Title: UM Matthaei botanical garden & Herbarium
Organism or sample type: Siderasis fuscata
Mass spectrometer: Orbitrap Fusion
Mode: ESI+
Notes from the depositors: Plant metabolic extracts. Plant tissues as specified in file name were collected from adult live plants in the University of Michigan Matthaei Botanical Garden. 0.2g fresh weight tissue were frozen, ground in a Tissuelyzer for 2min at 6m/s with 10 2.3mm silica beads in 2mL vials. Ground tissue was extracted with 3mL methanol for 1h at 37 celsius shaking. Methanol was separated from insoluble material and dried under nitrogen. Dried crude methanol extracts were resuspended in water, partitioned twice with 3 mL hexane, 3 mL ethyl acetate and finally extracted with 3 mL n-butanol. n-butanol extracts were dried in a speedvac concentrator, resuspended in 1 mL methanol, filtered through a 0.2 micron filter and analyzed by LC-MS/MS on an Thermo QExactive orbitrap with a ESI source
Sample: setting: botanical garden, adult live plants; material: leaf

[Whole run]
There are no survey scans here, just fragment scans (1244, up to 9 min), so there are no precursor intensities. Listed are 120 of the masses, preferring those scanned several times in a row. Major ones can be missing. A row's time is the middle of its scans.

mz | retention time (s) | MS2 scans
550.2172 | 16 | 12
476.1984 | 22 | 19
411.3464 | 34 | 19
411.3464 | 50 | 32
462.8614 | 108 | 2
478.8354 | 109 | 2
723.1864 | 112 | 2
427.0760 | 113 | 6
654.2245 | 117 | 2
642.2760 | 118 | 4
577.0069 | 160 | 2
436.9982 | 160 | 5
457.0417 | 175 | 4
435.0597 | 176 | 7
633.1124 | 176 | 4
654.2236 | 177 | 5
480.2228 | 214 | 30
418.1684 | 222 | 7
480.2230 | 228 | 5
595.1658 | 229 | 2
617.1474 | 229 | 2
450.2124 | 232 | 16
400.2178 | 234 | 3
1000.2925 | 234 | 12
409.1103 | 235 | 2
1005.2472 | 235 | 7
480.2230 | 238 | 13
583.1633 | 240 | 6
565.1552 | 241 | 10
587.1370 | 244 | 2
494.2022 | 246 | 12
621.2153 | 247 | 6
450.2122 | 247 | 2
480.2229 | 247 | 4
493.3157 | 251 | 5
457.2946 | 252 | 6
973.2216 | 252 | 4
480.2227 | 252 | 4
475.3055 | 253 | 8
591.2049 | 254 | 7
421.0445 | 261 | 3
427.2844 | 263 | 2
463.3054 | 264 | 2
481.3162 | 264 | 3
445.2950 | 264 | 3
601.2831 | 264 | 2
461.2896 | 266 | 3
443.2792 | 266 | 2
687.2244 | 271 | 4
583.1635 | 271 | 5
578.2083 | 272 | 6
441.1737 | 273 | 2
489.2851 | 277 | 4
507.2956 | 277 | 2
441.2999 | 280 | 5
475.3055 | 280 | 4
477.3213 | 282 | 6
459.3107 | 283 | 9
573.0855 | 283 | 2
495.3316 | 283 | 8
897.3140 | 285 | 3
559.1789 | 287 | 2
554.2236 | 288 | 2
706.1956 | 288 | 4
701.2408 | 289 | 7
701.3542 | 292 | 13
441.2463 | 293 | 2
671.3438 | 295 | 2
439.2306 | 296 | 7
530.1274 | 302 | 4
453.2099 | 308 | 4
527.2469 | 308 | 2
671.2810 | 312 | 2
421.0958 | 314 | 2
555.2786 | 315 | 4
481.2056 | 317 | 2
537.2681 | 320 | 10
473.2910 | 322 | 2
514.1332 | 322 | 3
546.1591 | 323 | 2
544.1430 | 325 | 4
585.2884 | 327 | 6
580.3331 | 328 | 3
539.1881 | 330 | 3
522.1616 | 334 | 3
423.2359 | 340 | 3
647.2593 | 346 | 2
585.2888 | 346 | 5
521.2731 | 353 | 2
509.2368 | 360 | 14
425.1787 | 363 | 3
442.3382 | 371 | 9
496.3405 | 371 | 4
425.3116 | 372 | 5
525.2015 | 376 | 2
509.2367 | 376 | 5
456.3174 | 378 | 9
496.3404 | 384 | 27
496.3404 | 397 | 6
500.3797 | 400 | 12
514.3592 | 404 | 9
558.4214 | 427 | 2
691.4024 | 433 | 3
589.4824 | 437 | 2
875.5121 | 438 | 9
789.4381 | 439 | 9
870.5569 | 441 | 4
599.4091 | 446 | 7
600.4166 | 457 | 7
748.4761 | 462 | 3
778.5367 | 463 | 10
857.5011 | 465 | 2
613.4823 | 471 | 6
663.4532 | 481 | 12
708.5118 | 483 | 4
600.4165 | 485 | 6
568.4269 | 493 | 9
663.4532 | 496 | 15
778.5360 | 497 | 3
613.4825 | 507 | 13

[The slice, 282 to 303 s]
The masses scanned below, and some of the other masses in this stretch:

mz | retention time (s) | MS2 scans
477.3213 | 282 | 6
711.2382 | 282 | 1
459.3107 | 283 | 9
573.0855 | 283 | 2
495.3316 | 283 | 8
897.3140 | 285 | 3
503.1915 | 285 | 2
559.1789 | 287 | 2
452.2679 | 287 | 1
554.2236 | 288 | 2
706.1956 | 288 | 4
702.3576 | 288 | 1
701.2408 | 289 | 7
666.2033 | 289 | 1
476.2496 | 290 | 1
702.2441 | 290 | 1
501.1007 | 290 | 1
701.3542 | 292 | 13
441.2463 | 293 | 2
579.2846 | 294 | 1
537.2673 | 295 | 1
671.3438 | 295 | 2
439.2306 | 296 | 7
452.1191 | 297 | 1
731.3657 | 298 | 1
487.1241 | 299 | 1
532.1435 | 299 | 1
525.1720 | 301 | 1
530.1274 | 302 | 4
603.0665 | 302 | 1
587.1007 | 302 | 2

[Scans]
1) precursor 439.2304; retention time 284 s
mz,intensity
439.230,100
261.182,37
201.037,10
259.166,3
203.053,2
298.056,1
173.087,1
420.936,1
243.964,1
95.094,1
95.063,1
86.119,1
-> Likely formula C21H36O8 ([M+Na]+, ion C21H36NaO8+).
Peak assignments: 201.037: C6H10NaO6+ | 203.053: C6H12NaO6+ | 259.166: C15H24NaO2+ | 261.182: C15H26NaO2+ | 439.230: C21H36NaO8+ (precursor)

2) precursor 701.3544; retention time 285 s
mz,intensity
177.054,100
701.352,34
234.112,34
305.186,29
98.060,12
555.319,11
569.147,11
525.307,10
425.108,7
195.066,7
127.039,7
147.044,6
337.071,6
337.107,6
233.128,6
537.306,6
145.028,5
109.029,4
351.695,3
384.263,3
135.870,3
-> Likely formula C39H48N4O8 ([M+H]+, ion C39H49N4O8+). Class: Cinnamic acids and derivatives.
Chance of each structure for C39H48N4O8 [M+H]+: 0.48 COc1cc(C=CC(=O)NCCCNCCCCN(CCCNC(=O)C=Cc2ccc(O)c(OC)c2)C(=O)C=Cc2ccc(O)cc2)ccc1O | 0.52 other
Peak assignments: 98.060: C5H8NO+ | 109.029: C6H5O2+ | 127.039: C6H7O3+ | 145.028: C9H5O2+ | 147.044: C9H7O2+ | 177.054: C10H9O3+ | 195.066: C10H11O4+ | 233.128: C13H17N2O2+ | 234.112: C13H16NO3+ | 305.186: C17H25N2O3+ | 337.107: C20H17O5+ | 425.108: C20H17N4O7+ | 525.307: C29H41N4O5+ | 537.306: C30H41N4O5+ | 555.319: C30H43N4O6+ | 701.352: C39H49N4O8+ (precursor)

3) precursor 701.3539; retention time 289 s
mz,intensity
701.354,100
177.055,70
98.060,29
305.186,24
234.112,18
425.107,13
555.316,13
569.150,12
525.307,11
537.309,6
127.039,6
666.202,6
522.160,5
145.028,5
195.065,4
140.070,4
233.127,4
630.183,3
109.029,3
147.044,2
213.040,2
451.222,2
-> Likely formula C39H48N4O8 ([M+H]+, ion C39H49N4O8+). Class: Cinnamic acids and derivatives.
Chance of each structure for C39H48N4O8 [M+H]+: 0.48 COc1cc(C=CC(=O)NCCCNCCCCN(CCCNC(=O)C=Cc2ccc(O)c(OC)c2)C(=O)C=Cc2ccc(O)cc2)ccc1O | 0.52 other
Peak assignments: 98.060: C5H8NO+ | 109.029: C6H5O2+ | 127.039: C6H7O3+ | 140.070: C7H10NO2+ | 145.028: C9H5O2+ | 177.055: C10H9O3+ | 195.065: C10H11O4+ | 234.112: C13H16NO3+ | 305.186: C17H25N2O3+ | 525.307: C29H41N4O5+ | 537.309: C30H41N4O5+ | 555.316: C30H43N4O6+ | 701.354: C39H49N4O8+ (precursor)

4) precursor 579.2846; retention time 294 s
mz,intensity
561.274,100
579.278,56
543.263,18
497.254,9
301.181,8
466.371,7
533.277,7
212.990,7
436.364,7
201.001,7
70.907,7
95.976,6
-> Precursor loses H2O to 561.274, 2 H2O to 543.263.

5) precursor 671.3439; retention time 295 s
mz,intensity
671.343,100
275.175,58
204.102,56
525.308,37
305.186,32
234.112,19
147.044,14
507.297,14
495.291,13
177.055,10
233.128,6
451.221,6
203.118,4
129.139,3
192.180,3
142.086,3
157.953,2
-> Likely formula C38H46N4O7 ([M+H]+, ion C38H47N4O7+). Class: Cinnamic acids and derivatives.
Chance of each structure for C38H46N4O7 [M+H]+: 0.09 COc1cc(C=CC(=O)NCCCN(CCCCNCCCNC(=O)C=Cc2ccc(O)cc2)C(=O)C=Cc2ccc(O)cc2)ccc1O (in silico) | 0.06 COc1cc(C=CC(=O)N(CCCCNCCCNC(=O)C=Cc2ccc(O)cc2)CCCNC(=O)C=Cc2ccc(O)cc2)ccc1O (in silico) | 0.85 other
Peak assignments: 129.139: C7H17N2+ | 142.086: C7H12NO2+ | 147.044: C9H7O2+ | 177.055: C10H9O3+ | 203.118: C12H15N2O+ | 204.102: C12H14NO2+ | 233.128: C13H17N2O2+ | 234.112: C13H16NO3+ | 275.175: C16H23N2O2+ | 305.186: C17H25N2O3+ | 495.291: C34H39O3+ | 507.297: C29H39N4O4+ | 525.308: C29H41N4O5+ | 671.343: C38H47N4O7+ (precursor)

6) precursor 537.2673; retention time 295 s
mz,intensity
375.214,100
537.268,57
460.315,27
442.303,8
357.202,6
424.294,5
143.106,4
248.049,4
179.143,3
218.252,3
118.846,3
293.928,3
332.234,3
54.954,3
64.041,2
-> Tentative composition C26H42NaO10+.
Peak assignments: 143.106: C8H15O2+ | 357.202: C20H30NaO4+ | 375.214: C20H32NaO5+ | 537.268: C26H42NaO10+ (precursor)

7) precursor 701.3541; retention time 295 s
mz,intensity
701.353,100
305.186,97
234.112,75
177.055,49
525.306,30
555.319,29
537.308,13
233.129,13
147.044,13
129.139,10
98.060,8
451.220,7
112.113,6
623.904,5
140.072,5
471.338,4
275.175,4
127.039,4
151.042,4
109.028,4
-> [M+H]+ of C39H48N4O8; best candidate, uncertain: COc1cc(C=CC(=O)NCCCNCCCCN(CCCNC(=O)C=Cc2ccc(O)c(OC)c2)C(=O)C=Cc2ccc(O)cc2)ccc1O. Class: Cinnamic acids and derivatives.
Chance of each structure for C39H48N4O8 [M+H]+: 0.68 COc1cc(C=CC(=O)NCCCNCCCCN(CCCNC(=O)C=Cc2ccc(O)c(OC)c2)C(=O)C=Cc2ccc(O)cc2)ccc1O | 0.03 COc1cc(C=CC(=O)NCCCNCCCCN(CCCNC(=O)C=Cc2ccc(O)cc2)C(=O)C=Cc2ccc(O)c(OC)c2)ccc1O (in silico) | 0.29 other
Peak assignments: 98.060: C5H8NO+ | 112.113: C7H14N+ | 127.039: C6H7O3+ | 129.139: C7H17N2+ | 147.044: C9H7O2+ | 177.055: C10H9O3+ | 233.129: C13H17N2O2+ | 234.112: C13H16NO3+ | 275.175: C16H23N2O2+ | 305.186: C17H25N2O3+ | 451.220: C21H31N4O7+ | 471.338: C32H43N2O+ | 525.306: C29H41N4O5+ | 537.308: C30H41N4O5+ | 555.319: C30H43N4O6+ | 701.353: C39H49N4O8+ (precursor)

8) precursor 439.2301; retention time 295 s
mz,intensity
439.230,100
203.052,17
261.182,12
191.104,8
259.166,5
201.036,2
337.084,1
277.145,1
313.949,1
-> Likely formula C21H36O8 ([M+Na]+, ion C21H36NaO8+). Class: Prenol lipids.
Peak assignments: 191.104: C10H16NaO2+ | 201.036: C6H10NaO6+ | 203.052: C6H12NaO6+ | 259.166: C15H24NaO2+ | 261.182: C15H26NaO2+ | 439.230: C21H36NaO8+ (precursor)

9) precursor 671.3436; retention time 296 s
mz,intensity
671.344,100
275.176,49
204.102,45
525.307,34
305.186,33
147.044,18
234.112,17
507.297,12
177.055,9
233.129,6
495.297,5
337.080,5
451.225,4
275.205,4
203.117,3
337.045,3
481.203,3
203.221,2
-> Likely formula C38H46N4O7 ([M+H]+, ion C38H47N4O7+). Class: Cinnamic acids and derivatives.
Chance of each structure for C38H46N4O7 [M+H]+: 0.09 COc1cc(C=CC(=O)NCCCN(CCCCNCCCNC(=O)C=Cc2ccc(O)cc2)C(=O)C=Cc2ccc(O)cc2)ccc1O (in silico) | 0.06 COc1cc(C=CC(=O)N(CCCCNCCCNC(=O)C=Cc2ccc(O)cc2)CCCNC(=O)C=Cc2ccc(O)cc2)ccc1O (in silico) | 0.85 other
Peak assignments: 147.044: C9H7O2+ | 177.055: C10H9O3+ | 203.117: C12H15N2O+ | 204.102: C12H14NO2+ | 233.129: C13H17N2O2+ | 234.112: C13H16NO3+ | 275.176: C16H23N2O2+ | 305.186: C17H25N2O3+ | 337.045: C17H9N2O6+ | 337.080: C13H13N4O7+ | 451.225: C26H31N2O5+ | 481.203: C31H29O5+ | 495.297: C28H39N4O4+ | 507.297: C29H39N4O4+ | 525.307: C29H41N4O5+ | 671.344: C38H47N4O7+ (precursor)

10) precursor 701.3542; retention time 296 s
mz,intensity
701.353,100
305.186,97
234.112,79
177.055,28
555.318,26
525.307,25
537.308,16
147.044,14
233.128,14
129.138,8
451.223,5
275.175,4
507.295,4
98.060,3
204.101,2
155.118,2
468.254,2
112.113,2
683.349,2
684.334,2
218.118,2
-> [M+H]+ of C39H48N4O8; best candidate, uncertain: COc1cc(C=CC(=O)NCCCNCCCCN(CCCNC(=O)C=Cc2ccc(O)c(OC)c2)C(=O)C=Cc2ccc(O)cc2)ccc1O. Class: Cinnamic acids and derivatives.
Chance of each structure for C39H48N4O8 [M+H]+: 0.68 COc1cc(C=CC(=O)NCCCNCCCCN(CCCNC(=O)C=Cc2ccc(O)c(OC)c2)C(=O)C=Cc2ccc(O)cc2)ccc1O | 0.03 COc1cc(C=CC(=O)NCCCNCCCCN(CCCNC(=O)C=Cc2ccc(O)cc2)C(=O)C=Cc2ccc(O)c(OC)c2)ccc1O (in silico) | 0.29 other
Peak assignments: 129.138: C7H17N2+ | 147.044: C9H7O2+ | 177.055: C10H9O3+ | 233.128: C13H17N2O2+ | 234.112: C13H16NO3+ | 275.175: C16H23N2O2+ | 305.186: C17H25N2O3+ | 451.223: C26H31N2O5+ | 525.307: C29H41N4O5+ | 537.308: C30H41N4O5+ | 555.318: C30H43N4O6+ | 701.353: C39H49N4O8+ (precursor)

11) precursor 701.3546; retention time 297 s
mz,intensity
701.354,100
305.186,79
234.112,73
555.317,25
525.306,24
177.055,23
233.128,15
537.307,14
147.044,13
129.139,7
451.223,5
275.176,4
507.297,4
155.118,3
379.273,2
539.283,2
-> [M+H]+ of C39H48N4O8; best candidate, uncertain: COc1cc(C=CC(=O)NCCCNCCCCN(CCCNC(=O)C=Cc2ccc(O)c(OC)c2)C(=O)C=Cc2ccc(O)cc2)ccc1O. Class: Cinnamic acids and derivatives.
Chance of each structure for C39H48N4O8 [M+H]+: 0.68 COc1cc(C=CC(=O)NCCCNCCCCN(CCCNC(=O)C=Cc2ccc(O)c(OC)c2)C(=O)C=Cc2ccc(O)cc2)ccc1O | 0.03 COc1cc(C=CC(=O)NCCCNCCCCN(CCCNC(=O)C=Cc2ccc(O)cc2)C(=O)C=Cc2ccc(O)c(OC)c2)ccc1O (in silico) | 0.29 other
Peak assignments: 129.139: C7H17N2+ | 147.044: C9H7O2+ | 177.055: C10H9O3+ | 233.128: C13H17N2O2+ | 234.112: C13H16NO3+ | 275.176: C16H23N2O2+ | 305.186: C17H25N2O3+ | 451.223: C26H31N2O5+ | 525.306: C29H41N4O5+ | 537.307: C30H41N4O5+ | 555.317: C30H43N4O6+ | 701.354: C39H49N4O8+ (precursor)

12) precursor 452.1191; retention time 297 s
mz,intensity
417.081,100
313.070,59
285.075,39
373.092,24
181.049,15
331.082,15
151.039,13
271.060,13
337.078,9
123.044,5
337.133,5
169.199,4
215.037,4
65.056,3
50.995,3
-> Likely formula C20H18O11 ([M+NH4]+, ion C20H22NO11+).
Peak assignments: 123.044: C7H7O2+ | 151.039: C8H7O3+ | 181.049: C9H9O4+ | 271.060: C15H11O5+ | 285.075: C16H13O5+ | 313.070: C17H13O6+ | 331.082: C17H15O7+ | 337.078: C12H17O11+ | 373.092: C19H17O8+ (CH5NO3 lost) | 417.081: C20H17O10+ (H2O + NH3 lost)

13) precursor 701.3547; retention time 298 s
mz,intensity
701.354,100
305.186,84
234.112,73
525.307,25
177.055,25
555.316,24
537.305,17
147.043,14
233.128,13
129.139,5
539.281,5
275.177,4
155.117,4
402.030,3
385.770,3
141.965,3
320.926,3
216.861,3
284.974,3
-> [M+H]+ of C39H48N4O8; best candidate, uncertain: COc1cc(C=CC(=O)NCCCNCCCCN(CCCNC(=O)C=Cc2ccc(O)c(OC)c2)C(=O)C=Cc2ccc(O)cc2)ccc1O. Class: Cinnamic acids and derivatives.
Chance of each structure for C39H48N4O8 [M+H]+: 0.68 COc1cc(C=CC(=O)NCCCNCCCCN(CCCNC(=O)C=Cc2ccc(O)c(OC)c2)C(=O)C=Cc2ccc(O)cc2)ccc1O | 0.03 COc1cc(C=CC(=O)NCCCNCCCCN(CCCNC(=O)C=Cc2ccc(O)cc2)C(=O)C=Cc2ccc(O)c(OC)c2)ccc1O (in silico) | 0.29 other
Peak assignments: 129.139: C7H17N2+ | 155.117: C8H15N2O+ | 177.055: C10H9O3+ | 233.128: C13H17N2O2+ | 234.112: C13H16NO3+ | 275.177: C16H23N2O2+ | 305.186: C17H25N2O3+ | 525.307: C29H41N4O5+ | 555.316: C30H43N4O6+ | 701.354: C39H49N4O8+ (precursor)

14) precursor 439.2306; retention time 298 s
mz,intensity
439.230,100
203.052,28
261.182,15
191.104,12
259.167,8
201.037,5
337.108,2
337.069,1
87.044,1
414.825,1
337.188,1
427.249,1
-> Likely formula C21H36O8 ([M+Na]+, ion C21H36NaO8+). Class: Prenol lipids.
Peak assignments: 191.104: C10H16NaO2+ | 201.037: C6H10NaO6+ | 203.052: C6H12NaO6+ | 259.167: C15H24NaO2+ | 261.182: C15H26NaO2+ | 439.230: C21H36NaO8+ (precursor)

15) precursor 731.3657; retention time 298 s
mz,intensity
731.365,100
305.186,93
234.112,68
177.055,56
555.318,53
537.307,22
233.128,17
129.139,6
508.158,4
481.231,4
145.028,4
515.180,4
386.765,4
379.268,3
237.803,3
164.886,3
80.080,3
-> Likely formula C40H50N4O9 ([M+H]+, ion C40H51N4O9+). Class: Cinnamic acids and derivatives.
Chance of each structure for C40H50N4O9 [M+H]+: 0.21 COc1cc(C=CC(=O)NCCCNCCCCN(CCCNC(=O)C=Cc2ccc(O)c(OC)c2)C(=O)C=Cc2ccc(O)c(OC)c2)ccc1O (in silico) | 0.79 other
Peak assignments: 129.139: C7H17N2+ | 145.028: C9H5O2+ | 177.055: C10H9O3+ | 233.128: C13H17N2O2+ | 234.112: C13H16NO3+ | 305.186: C17H25N2O3+ | 481.231: C22H33N4O8+ | 555.318: C30H43N4O6+ | 731.365: C40H51N4O9+ (precursor)

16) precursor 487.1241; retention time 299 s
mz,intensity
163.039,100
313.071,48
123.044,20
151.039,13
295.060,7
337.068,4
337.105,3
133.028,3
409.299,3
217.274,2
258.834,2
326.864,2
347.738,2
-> Composition C24H23O11+; not identified further.
Peak assignments: 123.044: C7H7O2+ | 151.039: C8H7O3+ | 163.039: C9H7O3+ | 295.060: C17H11O5+ | 313.071: C17H13O6+

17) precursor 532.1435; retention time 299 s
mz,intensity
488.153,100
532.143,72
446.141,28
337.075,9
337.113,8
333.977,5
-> Tentative composition C23H27NNaO12+. This ion alone may not settle the call.
Peak assignments: 337.113: C13H21O10+ | 446.141: C20H25NNaO9+ (C3H2O3 lost) | 488.153: C22H27NNaO10+ (CO2 lost) | 532.143: C23H27NNaO12+ (precursor)

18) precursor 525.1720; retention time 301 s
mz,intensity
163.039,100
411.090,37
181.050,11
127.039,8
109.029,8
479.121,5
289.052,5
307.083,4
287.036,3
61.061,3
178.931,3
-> Tentative composition C26H30NaO10+. This ion alone may not settle the call.
Peak assignments: 109.029: C6H5O2+ | 127.039: C6H7O3+ | 163.039: C9H7O3+ | 181.050: C9H9O4+ | 289.052: C9H14NaO9+

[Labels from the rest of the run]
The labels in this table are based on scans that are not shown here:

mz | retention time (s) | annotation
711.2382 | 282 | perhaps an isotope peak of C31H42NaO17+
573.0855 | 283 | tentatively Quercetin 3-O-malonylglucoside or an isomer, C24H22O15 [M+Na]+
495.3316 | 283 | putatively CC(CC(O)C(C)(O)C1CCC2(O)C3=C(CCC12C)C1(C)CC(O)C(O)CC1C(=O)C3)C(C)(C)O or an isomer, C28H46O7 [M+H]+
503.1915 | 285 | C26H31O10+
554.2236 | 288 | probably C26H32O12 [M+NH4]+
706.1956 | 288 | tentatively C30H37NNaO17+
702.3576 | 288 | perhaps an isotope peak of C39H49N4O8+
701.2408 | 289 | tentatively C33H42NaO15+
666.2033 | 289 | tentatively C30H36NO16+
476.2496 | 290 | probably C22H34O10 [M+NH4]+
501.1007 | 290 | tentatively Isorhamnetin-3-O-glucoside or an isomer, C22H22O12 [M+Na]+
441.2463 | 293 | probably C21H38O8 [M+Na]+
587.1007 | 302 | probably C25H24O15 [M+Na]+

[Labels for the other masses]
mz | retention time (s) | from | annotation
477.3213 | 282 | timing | probably [M+H-H2O]+ of the molecule that gives 495.3316 (C28H46O7)
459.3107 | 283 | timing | probably [M+H-2H2O]+ of the molecule that gives 495.3316 (C28H46O7)
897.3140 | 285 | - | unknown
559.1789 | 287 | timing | probably [M+Na]+ of the molecule that gives 554.2236 (C26H32O12)
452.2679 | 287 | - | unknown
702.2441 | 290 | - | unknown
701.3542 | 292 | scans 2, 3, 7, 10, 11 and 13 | tentatively COc1cc(C=CC(=O)NCCCNCCCCN(CCCNC(=O)C=Cc2ccc(O)c(OC)c2)C(=O)C=Cc2ccc(O)cc2)ccc1O, C39H48N4O8 [M+H]+
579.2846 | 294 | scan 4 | unknown
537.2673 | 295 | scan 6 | tentatively C26H42NaO10+
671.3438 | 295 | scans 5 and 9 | probably C38H46N4O7 [M+H]+
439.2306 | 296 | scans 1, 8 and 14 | probably C21H36O8 [M+Na]+
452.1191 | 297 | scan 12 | probably C20H18O11 [M+NH4]+
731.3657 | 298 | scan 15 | probably C40H50N4O9 [M+H]+
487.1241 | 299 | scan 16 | C24H23O11+
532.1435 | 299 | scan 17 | tentatively C23H27NNaO12+
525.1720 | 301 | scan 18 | tentatively C26H30NaO10+
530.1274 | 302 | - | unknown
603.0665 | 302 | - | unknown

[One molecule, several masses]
- At 283 s, 3 masses probably come from one molecule, putatively CC(CC(O)C(C)(O)C1CCC2(O)C3=C(CCC12C)C1(C)CC(O)C(O)CC1C(=O)C3)C(C)(C)O or an isomer (C28H46O7): 495.3316 [M+H]+, 477.3213 [M+H-H2O]+ and 459.3107 [M+H-2H2O]+.
- At 288 s, 2 masses probably come from one molecule, C26H32O12: 554.2236 [M+NH4]+ and 559.1789 [M+Na]+.